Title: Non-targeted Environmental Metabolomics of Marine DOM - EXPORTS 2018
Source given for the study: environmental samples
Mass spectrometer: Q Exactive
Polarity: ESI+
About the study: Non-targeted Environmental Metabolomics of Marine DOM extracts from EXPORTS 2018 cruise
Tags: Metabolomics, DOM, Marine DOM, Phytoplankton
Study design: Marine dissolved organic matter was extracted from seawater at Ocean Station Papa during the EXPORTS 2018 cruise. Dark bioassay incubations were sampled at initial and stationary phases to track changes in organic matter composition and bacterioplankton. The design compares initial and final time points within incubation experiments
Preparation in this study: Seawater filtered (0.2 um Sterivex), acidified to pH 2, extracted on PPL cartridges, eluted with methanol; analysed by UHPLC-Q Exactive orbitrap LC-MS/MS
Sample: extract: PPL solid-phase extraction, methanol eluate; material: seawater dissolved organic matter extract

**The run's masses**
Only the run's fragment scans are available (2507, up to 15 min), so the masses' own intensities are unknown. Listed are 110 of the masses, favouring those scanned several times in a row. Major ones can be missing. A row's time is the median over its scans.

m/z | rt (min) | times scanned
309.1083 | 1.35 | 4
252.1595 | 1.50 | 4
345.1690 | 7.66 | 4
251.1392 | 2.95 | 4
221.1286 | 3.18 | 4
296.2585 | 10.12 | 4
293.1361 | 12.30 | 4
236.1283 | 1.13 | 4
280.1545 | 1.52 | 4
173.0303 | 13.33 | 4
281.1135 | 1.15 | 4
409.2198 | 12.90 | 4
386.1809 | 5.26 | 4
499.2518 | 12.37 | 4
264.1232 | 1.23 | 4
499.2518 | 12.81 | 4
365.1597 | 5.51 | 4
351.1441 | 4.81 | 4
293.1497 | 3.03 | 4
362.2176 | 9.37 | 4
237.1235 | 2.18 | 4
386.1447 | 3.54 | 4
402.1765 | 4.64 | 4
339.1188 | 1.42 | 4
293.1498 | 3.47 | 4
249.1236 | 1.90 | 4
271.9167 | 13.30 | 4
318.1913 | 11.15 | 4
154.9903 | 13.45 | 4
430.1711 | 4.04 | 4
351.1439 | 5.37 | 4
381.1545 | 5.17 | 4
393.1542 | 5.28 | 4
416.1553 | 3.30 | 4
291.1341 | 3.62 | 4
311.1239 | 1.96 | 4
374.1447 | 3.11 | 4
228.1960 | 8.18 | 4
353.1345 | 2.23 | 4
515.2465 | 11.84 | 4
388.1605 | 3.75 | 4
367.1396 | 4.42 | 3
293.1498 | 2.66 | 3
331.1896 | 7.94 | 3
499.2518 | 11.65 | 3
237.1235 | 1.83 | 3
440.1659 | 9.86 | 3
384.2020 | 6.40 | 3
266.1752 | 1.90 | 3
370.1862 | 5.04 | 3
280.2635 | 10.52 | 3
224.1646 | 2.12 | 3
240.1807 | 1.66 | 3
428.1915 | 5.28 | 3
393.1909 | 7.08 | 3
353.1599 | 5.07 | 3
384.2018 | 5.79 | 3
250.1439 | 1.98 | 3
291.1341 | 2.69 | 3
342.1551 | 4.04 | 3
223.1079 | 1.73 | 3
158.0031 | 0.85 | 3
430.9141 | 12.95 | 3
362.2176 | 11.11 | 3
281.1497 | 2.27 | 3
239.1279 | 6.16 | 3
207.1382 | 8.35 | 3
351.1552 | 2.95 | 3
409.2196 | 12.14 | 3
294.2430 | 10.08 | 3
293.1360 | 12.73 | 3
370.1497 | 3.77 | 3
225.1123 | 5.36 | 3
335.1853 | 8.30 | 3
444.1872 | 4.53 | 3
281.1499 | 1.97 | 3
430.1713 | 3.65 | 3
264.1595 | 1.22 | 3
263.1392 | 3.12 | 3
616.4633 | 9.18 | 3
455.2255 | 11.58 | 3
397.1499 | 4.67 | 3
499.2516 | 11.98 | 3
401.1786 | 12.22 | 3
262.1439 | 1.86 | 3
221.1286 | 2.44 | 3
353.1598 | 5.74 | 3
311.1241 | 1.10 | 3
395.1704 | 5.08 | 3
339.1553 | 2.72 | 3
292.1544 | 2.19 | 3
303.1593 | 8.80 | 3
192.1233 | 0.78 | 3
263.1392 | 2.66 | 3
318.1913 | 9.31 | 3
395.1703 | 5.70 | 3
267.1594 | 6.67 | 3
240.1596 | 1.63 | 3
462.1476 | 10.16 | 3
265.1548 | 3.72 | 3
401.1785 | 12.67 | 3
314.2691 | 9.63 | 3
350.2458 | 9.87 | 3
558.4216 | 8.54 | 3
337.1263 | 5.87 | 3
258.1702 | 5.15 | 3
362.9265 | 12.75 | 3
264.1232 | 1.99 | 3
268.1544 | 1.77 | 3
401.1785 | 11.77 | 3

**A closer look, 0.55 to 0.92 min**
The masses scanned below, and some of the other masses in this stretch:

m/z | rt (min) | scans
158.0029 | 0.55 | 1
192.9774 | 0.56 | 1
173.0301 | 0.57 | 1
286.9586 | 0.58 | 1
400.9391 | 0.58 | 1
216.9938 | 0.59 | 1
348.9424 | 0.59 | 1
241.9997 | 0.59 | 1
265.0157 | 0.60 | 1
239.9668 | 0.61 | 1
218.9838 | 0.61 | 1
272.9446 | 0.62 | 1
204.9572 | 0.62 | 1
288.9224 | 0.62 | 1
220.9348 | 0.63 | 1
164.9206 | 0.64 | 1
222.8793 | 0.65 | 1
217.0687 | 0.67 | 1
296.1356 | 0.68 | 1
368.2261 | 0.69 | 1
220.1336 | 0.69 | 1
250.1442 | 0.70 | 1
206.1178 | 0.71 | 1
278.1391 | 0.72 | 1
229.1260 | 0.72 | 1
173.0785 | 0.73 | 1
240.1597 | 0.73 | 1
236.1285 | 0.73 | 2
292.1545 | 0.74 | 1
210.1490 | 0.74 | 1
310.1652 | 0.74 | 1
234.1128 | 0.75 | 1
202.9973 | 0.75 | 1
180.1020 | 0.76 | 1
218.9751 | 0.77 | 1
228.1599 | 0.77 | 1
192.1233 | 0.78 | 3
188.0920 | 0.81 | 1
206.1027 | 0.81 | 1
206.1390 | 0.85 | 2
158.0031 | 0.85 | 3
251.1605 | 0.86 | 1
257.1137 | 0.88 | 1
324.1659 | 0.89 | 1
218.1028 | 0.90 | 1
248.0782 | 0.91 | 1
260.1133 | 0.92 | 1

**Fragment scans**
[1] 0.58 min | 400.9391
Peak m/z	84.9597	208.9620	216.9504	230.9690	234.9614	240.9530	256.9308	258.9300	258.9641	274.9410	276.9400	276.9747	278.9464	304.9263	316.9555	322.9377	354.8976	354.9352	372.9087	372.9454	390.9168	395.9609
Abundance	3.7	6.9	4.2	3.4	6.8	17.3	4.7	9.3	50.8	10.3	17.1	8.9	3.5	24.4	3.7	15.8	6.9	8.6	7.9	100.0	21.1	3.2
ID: Likely inorganic or metal-containing ion. Estimated probability 0.80.

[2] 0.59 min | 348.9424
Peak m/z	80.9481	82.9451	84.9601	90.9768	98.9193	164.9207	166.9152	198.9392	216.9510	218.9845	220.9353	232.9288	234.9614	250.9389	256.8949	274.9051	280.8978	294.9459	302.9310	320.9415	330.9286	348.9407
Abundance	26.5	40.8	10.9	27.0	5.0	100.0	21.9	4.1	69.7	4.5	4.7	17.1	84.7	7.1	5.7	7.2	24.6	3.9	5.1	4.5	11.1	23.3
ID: Likely inorganic or metal-containing ion. Estimated probability 0.65.

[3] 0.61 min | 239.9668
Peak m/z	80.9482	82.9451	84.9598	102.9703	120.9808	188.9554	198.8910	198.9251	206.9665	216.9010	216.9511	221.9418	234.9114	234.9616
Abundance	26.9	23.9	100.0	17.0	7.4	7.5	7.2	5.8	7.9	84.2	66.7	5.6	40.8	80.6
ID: Likely inorganic or metal-containing ion. Estimated probability 0.80.

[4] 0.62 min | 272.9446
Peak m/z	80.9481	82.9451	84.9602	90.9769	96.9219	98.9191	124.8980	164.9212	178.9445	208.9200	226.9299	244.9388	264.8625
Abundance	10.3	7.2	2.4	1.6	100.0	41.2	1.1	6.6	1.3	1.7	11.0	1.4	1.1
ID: Likely inorganic or metal-containing ion. Estimated probability 0.80.

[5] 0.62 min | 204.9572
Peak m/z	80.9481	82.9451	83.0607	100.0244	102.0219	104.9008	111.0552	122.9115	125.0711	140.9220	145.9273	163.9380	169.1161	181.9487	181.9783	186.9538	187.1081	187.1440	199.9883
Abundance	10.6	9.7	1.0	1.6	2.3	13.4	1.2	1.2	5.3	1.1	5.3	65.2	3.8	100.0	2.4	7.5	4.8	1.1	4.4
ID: Likely inorganic or metal-containing ion. Estimated probability 0.80.

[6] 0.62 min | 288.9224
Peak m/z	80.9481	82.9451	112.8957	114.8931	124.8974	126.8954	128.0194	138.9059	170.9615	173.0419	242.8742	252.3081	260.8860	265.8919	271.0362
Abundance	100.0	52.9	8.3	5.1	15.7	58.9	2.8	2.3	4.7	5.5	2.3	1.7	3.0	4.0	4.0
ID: Likely inorganic or metal-containing ion. Estimated probability 0.80.

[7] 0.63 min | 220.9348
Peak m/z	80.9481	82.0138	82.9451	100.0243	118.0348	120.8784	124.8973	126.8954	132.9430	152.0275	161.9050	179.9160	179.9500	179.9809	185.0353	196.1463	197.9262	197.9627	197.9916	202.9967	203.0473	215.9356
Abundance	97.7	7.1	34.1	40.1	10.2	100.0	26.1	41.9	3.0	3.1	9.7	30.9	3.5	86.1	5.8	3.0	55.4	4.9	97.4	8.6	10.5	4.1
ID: Likely inorganic or metal-containing ion. Estimated probability 0.80.

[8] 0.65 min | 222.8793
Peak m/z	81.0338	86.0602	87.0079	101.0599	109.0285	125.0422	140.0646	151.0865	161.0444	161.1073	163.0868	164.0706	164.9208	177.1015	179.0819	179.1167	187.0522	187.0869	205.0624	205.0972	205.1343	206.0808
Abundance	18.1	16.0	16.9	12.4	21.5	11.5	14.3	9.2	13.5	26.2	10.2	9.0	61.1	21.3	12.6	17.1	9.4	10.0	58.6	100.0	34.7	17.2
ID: No confident match or formula.

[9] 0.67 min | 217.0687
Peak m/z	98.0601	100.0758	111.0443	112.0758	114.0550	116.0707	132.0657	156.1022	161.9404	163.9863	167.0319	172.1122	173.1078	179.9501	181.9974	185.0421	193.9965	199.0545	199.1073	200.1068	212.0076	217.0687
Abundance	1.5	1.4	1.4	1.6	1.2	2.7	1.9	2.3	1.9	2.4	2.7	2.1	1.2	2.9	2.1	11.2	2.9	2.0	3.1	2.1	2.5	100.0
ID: Likely inorganic or metal-containing ion. This scan alone may not settle the call. Estimated probability 0.78.

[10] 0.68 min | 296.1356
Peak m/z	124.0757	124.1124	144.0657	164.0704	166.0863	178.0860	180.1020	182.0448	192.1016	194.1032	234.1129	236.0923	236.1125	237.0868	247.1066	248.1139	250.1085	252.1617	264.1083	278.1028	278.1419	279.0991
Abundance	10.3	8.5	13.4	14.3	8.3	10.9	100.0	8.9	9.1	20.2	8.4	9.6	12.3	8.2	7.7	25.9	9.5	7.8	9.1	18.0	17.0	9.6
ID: Fragments with one fitting formula: 144.0657 C6H10NO3+, 124.1124 C8H14N+, 124.0757 C7H10NO+.

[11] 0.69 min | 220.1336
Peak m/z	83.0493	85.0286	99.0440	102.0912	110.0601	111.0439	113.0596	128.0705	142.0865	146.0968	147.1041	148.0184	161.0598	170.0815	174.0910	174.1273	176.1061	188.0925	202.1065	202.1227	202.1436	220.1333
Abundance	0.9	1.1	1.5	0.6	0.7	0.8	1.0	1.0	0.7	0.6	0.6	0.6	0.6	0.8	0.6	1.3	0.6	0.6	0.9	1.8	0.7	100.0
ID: Tentative composition C13H18NO2+. Estimated probability 0.87.
Assigned peaks:
  83.0493 C5H7O+ (C8H11NO lost)
  85.0286 C4H5O2+ (C9H13N lost)
  99.0440 C5H7O2+ (C8H11N lost)
  102.0912 C5H12NO+ (C8H6O lost)
  110.0601 C6H8NO+ (C7H10O lost)
  111.0439 C6H7O2+ (C7H11N lost)
  113.0596 C6H9O2+ (C7H9N lost)
  128.0705 C6H10NO2+ (C7H8 lost)
  142.0865 C7H12NO2+ (C6H6 lost)
  146.0968 C10H12N+ (C3H6O2 lost)
  147.1041 C10H13N+•
  161.0598 C10H9O2+ (C3H9N lost)
  174.0910 C11H12NO+ (C2H6O lost)
  174.1273 C12H16N+ (CH2O2 lost)
  202.1227 C13H16NO+ (H2O lost)
  220.1333 C13H18NO2+ precursor
Chance of each structure for C13H17NO2 [M+H]+:
  Fuzanin D, Cc1cccnc1C=CC=CC(O)C(C)O 0.39
  Pethidinic acid, CN1CCC(C(=O)O)(c2ccccc2)CC1 0.06
  none of these 0.55

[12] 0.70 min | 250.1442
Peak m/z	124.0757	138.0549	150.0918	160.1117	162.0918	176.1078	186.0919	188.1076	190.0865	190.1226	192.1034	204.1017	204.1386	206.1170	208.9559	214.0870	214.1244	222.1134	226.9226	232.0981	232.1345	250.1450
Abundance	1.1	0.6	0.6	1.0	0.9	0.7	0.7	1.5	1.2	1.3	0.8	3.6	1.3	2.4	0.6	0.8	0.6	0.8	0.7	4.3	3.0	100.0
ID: The ion is C14H20NO3+. Estimated probability 1.00.
Assigned peaks:
  124.0757 C7H10NO+ (C7H10O2 lost)
  138.0549 C7H8NO2+ (C7H12O lost)
  150.0918 C9H12NO+ (C5H8O2 lost)
  160.1117 C11H14N+ (C3H6O3 lost)
  162.0918 C10H12NO+ (C4H8O2 lost)
  176.1078 C11H14NO+ (C3H6O2 lost)
  186.0919 C12H12NO+
  188.1076 C12H14NO+ (C2H6O2 lost)
  190.0865 C11H12NO2+ (C3H8O lost)
  190.1226 C12H16NO+ (C2H4O2 lost)
  204.1017 C12H14NO2+ (C2H6O lost)
  204.1386 C13H18NO+ (CH2O2 lost)
  206.1170 C12H16NO2+ (C2H4O lost)
  222.1134 C12H16NO3+ (C2H4 lost)
  250.1450 C14H20NO3+ precursor

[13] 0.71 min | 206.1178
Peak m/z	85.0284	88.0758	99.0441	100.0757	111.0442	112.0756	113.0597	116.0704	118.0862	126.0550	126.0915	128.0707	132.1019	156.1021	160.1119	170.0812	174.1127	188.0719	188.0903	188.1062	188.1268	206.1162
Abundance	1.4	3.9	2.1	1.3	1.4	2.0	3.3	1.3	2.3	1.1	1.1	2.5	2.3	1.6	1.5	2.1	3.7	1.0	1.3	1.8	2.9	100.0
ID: Mass differences fit H2O to 188.1062, CH2O2 to 160.1119, C6H6 to 128.0707. Fragments with one fitting formula: 160.1119 C11H14N+, 128.0707 C6H10NO2+, 126.0915 C7H12NO+, 126.0550 C6H8NO2+, 113.0597 C6H9O2+, 112.0756 C6H10NO+, 111.0442 C6H7O2+, 100.0757 C5H10NO+, 99.0441 C5H7O2+, 88.0758 C4H10NO+, 85.0284 C4H5O2+.

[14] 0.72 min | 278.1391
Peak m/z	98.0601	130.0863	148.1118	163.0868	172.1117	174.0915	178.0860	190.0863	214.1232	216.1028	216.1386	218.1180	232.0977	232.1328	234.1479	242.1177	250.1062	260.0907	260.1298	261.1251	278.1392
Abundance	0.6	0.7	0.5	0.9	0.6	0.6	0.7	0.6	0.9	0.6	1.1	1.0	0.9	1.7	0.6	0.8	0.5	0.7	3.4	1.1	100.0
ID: Tentative composition C15H20NO4+. Estimated probability 0.80.
Assigned peaks:
  98.0601 C5H8NO+ (C10H12O3 lost)
  130.0863 C6H12NO2+ (C9H8O2 lost)
  148.1118 C10H14N+ (C5H6O4 lost)
  172.1117 C12H14N+ (C3H6O4 lost)
  174.0915 C11H12NO+ (C4H8O3 lost)
  178.0860 C10H12NO2+ (C5H8O2 lost)
  190.0863 C11H12NO2+ (C4H8O2 lost)
  214.1232 C14H16NO+ (CH2O2 + H2O lost)
  216.1028 C13H14NO2+ (C2H6O2 lost)
  216.1386 C14H18NO+ (CH2O3 lost)
  218.1180 C13H16NO2+ (C2H4O2 lost)
  232.0977 C13H14NO3+ (C2H6O lost)
  232.1328 C14H18NO2+ (CH2O2 lost)
  242.1177 C15H16NO2+ (2 H2O lost)
  278.1392 C15H20NO4+ precursor

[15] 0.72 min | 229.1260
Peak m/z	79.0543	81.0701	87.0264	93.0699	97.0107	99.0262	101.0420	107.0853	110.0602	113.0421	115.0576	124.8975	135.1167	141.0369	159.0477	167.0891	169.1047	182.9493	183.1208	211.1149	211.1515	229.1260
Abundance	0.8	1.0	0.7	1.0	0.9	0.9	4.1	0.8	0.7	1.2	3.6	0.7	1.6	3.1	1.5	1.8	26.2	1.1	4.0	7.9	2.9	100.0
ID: The ion is C12H21O2S+. Estimated probability 0.91.
Assigned peaks:
  101.0420 C5H9S+ (C7H12O2 lost)
  113.0421 C6H9S+ (C6H12O2 lost)
  115.0576 C6H11S+ (C6H10O2 lost)
  135.1167 C10H15+ (C2H6O2S lost)
  141.0369 C7H9OS+ (C5H12O lost)
  159.0477 C7H11O2S+ (C5H10 lost)
  167.0891 C10H15S+ (C2H6O2 lost)
  169.1047 C10H17S+ (C2H4O2 lost)
  183.1208 C11H19S+ (CH2O2 lost)
  211.1149 C12H19OS+ (H2O lost)
  229.1260 C12H21O2S+ precursor

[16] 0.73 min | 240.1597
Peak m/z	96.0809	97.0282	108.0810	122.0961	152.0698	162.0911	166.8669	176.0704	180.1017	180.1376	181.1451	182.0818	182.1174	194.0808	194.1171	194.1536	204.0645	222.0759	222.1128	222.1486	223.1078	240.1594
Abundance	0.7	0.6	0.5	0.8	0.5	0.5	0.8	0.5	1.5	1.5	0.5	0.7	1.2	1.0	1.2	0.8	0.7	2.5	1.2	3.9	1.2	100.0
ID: The ion is C13H22NO3+. Estimated probability 0.98.
Assigned peaks:
  96.0809 C6H10N+ (C7H12O3 lost)
  97.0282 C5H5O2+ (C8H17NO lost)
  108.0810 C7H10N+ (C6H12O3 lost)
  122.0961 C8H12N+ (C5H10O3 lost)
  152.0698 C8H10NO2+ (C5H12O lost)
  162.0911 C10H12NO+
  180.1017 C10H14NO2+ (C3H8O lost)
  180.1376 C11H18NO+ (C2H4O2 lost)
  182.0818 C9H12NO3+ (C4H10 lost)
  182.1174 C10H16NO2+ (C3H6O lost)
  194.1171 C11H16NO2+ (C2H6O lost)
  194.1536 C12H20NO+ (CH2O2 lost)
  222.1486 C13H20NO2+ (H2O lost)
  240.1594 C13H22NO3+ precursor
Chance of each structure for C13H21NO3 [M+H]+:
  isoetharine, CCC(NC(C)C)C(O)c1ccc(O)c(O)c1 0.23
  none of these 0.77

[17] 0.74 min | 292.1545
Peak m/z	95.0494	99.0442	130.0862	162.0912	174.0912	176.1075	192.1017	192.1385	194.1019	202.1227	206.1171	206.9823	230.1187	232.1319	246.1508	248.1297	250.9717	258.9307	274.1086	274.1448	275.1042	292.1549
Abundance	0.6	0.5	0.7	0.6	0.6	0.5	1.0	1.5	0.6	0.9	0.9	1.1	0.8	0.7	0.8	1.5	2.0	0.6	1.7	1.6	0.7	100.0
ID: Tentative composition C16H22NO4+. Estimated probability 0.87.
Assigned peaks:
  95.0494 C6H7O+ (C10H15NO3 lost)
  99.0442 C5H7O2+ (C11H15NO2 lost)
  130.0862 C6H12NO2+ (C10H10O2 lost)
  162.0912 C10H12NO+ (C6H10O3 lost)
  174.0912 C11H12NO+ (C5H10O3 lost)
  176.1075 C11H14NO+ (C5H8O3 lost)
  192.1017 C11H14NO2+ (C5H8O2 lost)
  192.1385 C12H18NO+ (C4H4O3 lost)
  202.1227 C13H16NO+ (C3H6O3 lost)
  206.1171 C12H16NO2+ (C4H6O2 lost)
  230.1187 C14H16NO2+ (C2H6O2 lost)
  274.1448 C16H20NO3+ (H2O lost)
  292.1549 C16H22NO4+ precursor

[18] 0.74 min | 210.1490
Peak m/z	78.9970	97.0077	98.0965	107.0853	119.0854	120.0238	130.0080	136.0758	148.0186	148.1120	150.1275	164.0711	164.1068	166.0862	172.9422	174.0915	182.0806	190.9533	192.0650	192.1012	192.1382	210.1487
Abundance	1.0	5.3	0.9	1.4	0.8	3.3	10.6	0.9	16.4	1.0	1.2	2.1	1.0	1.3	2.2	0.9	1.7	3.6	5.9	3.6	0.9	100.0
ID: Tentative composition C12H20NO2+.

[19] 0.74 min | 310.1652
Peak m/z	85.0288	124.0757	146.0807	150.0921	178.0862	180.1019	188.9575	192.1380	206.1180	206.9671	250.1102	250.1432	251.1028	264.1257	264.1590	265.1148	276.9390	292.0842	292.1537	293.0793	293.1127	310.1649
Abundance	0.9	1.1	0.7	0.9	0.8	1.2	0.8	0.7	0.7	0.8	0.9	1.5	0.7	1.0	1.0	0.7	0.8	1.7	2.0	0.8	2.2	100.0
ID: Tentative composition C16H24NO5+. Estimated probability 0.67.
Assigned peaks:
  85.0288 C4H5O2+
  124.0757 C7H10NO+ (C9H14O4 lost)
  146.0807 C6H12NO3+ (C10H12O2 lost)
  150.0921 C9H12NO+ (C7H12O4 lost)
  178.0862 C10H12NO2+ (C6H12O3 lost)
  180.1019 C10H14NO2+ (C6H10O3 lost)
  192.1380 C12H18NO+ (C4H6O4 lost)
  206.1180 C12H16NO2+ (C4H8O3 lost)
  250.1432 C14H20NO3+ (C2H4O2 lost)
  264.1590 C15H22NO3+ (CH2O2 lost)
  292.1537 C16H22NO4+ (H2O lost)
  310.1649 C16H24NO5+ precursor

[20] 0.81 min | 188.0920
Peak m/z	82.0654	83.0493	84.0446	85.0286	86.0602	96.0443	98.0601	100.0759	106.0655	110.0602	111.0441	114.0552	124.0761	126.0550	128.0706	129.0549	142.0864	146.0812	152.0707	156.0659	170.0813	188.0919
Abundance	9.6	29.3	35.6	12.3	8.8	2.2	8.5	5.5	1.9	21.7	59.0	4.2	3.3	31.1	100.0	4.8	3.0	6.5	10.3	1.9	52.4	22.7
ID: The ion is C8H14NO4+. Estimated probability 1.00. Likely class: Organooxygen compounds.
Assigned peaks:
  82.0654 C5H8N+ (C3H6O4 lost)
  83.0493 C5H7O+ (C3H7NO3 lost)
  84.0446 C4H6NO+ (C4H8O3 lost)
  85.0286 C4H5O2+ (C4H9NO2 lost)
  86.0602 C4H8NO+ (C4H6O3 lost)
  98.0601 C5H8NO+ (C3H6O3 lost)
  100.0759 C5H10NO+ (C3H4O3 lost)
  110.0602 C6H8NO+ (C2H6O3 lost)
  111.0441 C6H7O2+ (C2H7NO2 lost)
  114.0552 C5H8NO2+ (C3H6O2 lost)
  126.0550 C6H8NO2+ (C2H6O2 lost)
  128.0706 C6H10NO2+ (C2H4O2 lost)
  129.0549 C6H9O3+ (C2H5NO lost)
  146.0812 C6H12NO3+ (C2H2O lost)
  152.0707 C8H10NO2+ (2 H2O lost)
  170.0813 C8H12NO3+ (H2O lost)
  188.0919 C8H14NO4+ precursor

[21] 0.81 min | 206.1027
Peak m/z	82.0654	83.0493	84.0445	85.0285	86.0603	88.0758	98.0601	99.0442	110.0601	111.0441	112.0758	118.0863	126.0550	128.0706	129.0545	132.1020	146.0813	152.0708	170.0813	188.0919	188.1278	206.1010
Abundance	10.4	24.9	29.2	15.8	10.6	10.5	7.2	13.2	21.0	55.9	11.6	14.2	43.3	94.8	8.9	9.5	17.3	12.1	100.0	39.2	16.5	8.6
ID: Likely formula C8H15NO5 ([M+H]+, ion C8H16NO5+). Estimated probability 0.95.
Assigned peaks:
  82.0654 C5H8N+ (C3H8O5 lost)
  83.0493 C5H7O+ (C3H9NO4 lost)
  84.0445 C4H6NO+ (C4H10O4 lost)
  85.0285 C4H5O2+ (C4H11NO3 lost)
  86.0603 C4H8NO+ (C4H8O4 lost)
  88.0758 C4H10NO+ (C4H6O4 lost)
  98.0601 C5H8NO+ (C3H8O4 lost)
  99.0442 C5H7O2+ (C3H9NO3 lost)
  110.0601 C6H8NO+
  111.0441 C6H7O2+
  112.0758 C6H10NO+ (C2H6O4 lost)
  118.0863 C5H12NO2+ (C3H4O3 lost)
  126.0550 C6H8NO2+
  128.0706 C6H10NO2+ (C2H6O3 lost)
  129.0545 C6H9O3+ (C2H7NO2 lost)
  132.1020 C6H14NO2+ (C2H2O3 lost)
  146.0813 C6H12NO3+ (C2H4O2 lost)
  152.0708 C8H10NO2+ (3 H2O lost)
  170.0813 C8H12NO3+ (2 H2O lost)
  188.0919 C8H14NO4+ (H2O lost)
  206.1010 C8H16NO5+ precursor

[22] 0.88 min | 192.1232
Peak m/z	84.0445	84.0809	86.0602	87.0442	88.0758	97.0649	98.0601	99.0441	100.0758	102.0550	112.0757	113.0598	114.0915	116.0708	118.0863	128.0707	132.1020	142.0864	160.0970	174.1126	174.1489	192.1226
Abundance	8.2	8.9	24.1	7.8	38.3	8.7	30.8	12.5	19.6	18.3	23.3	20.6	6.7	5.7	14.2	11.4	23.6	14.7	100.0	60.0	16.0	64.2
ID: Likely formula C8H17NO4 ([M+H]+, ion C8H18NO4+). Estimated probability 0.90. Likely class: Organooxygen compounds.
Assigned peaks:
  84.0445 C4H6NO+
  84.0809 C5H10N+ (C3H8O4 lost)
  86.0602 C4H8NO+ (C4H10O3 lost)
  87.0442 C4H7O2+ (C4H11NO2 lost)
  88.0758 C4H10NO+ (C4H8O3 lost)
  97.0649 C6H9O+
  98.0601 C5H8NO+
  99.0441 C5H7O2+
  100.0758 C5H10NO+ (C3H8O3 lost)
  102.0550 C4H8NO2+ (C4H10O2 lost)
  112.0757 C6H10NO+
  113.0598 C6H9O2+
  114.0915 C6H12NO+ (C2H6O3 lost)
  116.0708 C5H10NO2+ (C3H8O2 lost)
  118.0863 C5H12NO2+ (C3H6O2 lost)
  128.0707 C6H10NO2+
  132.1020 C6H14NO2+ (C2H4O2 lost)
  142.0864 C7H12NO2+
  160.0970 C7H14NO3+ (CH4O lost)
  174.1126 C8H16NO3+ (H2O lost)
  192.1226 C8H18NO4+ precursor

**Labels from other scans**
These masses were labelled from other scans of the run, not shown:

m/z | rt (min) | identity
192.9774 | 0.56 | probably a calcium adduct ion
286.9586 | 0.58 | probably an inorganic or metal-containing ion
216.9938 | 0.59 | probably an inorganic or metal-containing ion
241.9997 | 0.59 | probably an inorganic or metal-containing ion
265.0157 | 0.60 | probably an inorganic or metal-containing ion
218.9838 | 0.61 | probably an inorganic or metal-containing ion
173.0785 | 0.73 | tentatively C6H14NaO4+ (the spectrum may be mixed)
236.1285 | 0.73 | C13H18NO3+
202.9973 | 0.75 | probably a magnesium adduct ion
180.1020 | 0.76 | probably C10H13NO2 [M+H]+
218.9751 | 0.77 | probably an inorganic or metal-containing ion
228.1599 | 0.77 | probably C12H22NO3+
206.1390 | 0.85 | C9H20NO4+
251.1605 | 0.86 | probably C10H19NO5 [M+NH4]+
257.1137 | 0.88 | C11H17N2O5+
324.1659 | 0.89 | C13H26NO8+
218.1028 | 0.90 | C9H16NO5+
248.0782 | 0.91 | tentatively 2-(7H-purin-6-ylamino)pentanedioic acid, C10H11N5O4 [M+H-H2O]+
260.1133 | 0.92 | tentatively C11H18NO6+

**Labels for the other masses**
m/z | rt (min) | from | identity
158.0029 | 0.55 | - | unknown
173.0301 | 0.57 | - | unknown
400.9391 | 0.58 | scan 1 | probably an inorganic or metal-containing ion
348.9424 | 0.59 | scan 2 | probably an inorganic or metal-containing ion
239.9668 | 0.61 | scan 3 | probably an inorganic or metal-containing ion
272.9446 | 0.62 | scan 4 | probably an inorganic or metal-containing ion
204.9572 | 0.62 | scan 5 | probably an inorganic or metal-containing ion
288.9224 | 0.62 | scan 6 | probably an inorganic or metal-containing ion
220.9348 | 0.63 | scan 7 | probably an inorganic or metal-containing ion
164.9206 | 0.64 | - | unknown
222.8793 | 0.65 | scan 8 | unknown
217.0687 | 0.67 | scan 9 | probably an inorganic or metal-containing ion
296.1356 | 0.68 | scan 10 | unknown
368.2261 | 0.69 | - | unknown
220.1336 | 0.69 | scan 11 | tentatively C13H18NO2+
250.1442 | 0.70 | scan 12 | C14H20NO3+
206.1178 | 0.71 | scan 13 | unknown
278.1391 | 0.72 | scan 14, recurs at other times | tentatively C15H20NO4+ (perhaps background, or a peak's tail)
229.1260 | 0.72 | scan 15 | C12H21O2S+
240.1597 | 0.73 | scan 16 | C13H22NO3+
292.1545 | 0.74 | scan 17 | tentatively C16H22NO4+
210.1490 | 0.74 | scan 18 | tentatively C12H20NO2+
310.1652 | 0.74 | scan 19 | tentatively C16H24NO5+
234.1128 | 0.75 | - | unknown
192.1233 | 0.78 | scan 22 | probably C8H17NO4 [M+H]+
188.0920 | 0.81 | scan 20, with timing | probably [M+H-H2O]+ of the molecule that gives 206.1027 (C8H15NO5)
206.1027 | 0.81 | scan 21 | probably C8H15NO5 [M+H]+
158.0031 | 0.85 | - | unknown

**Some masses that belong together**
- At 0.81 min, 2 masses probably come from one molecule, C8H15NO5: 206.1027 [M+H]+ and 188.0920 [M+H-H2O]+.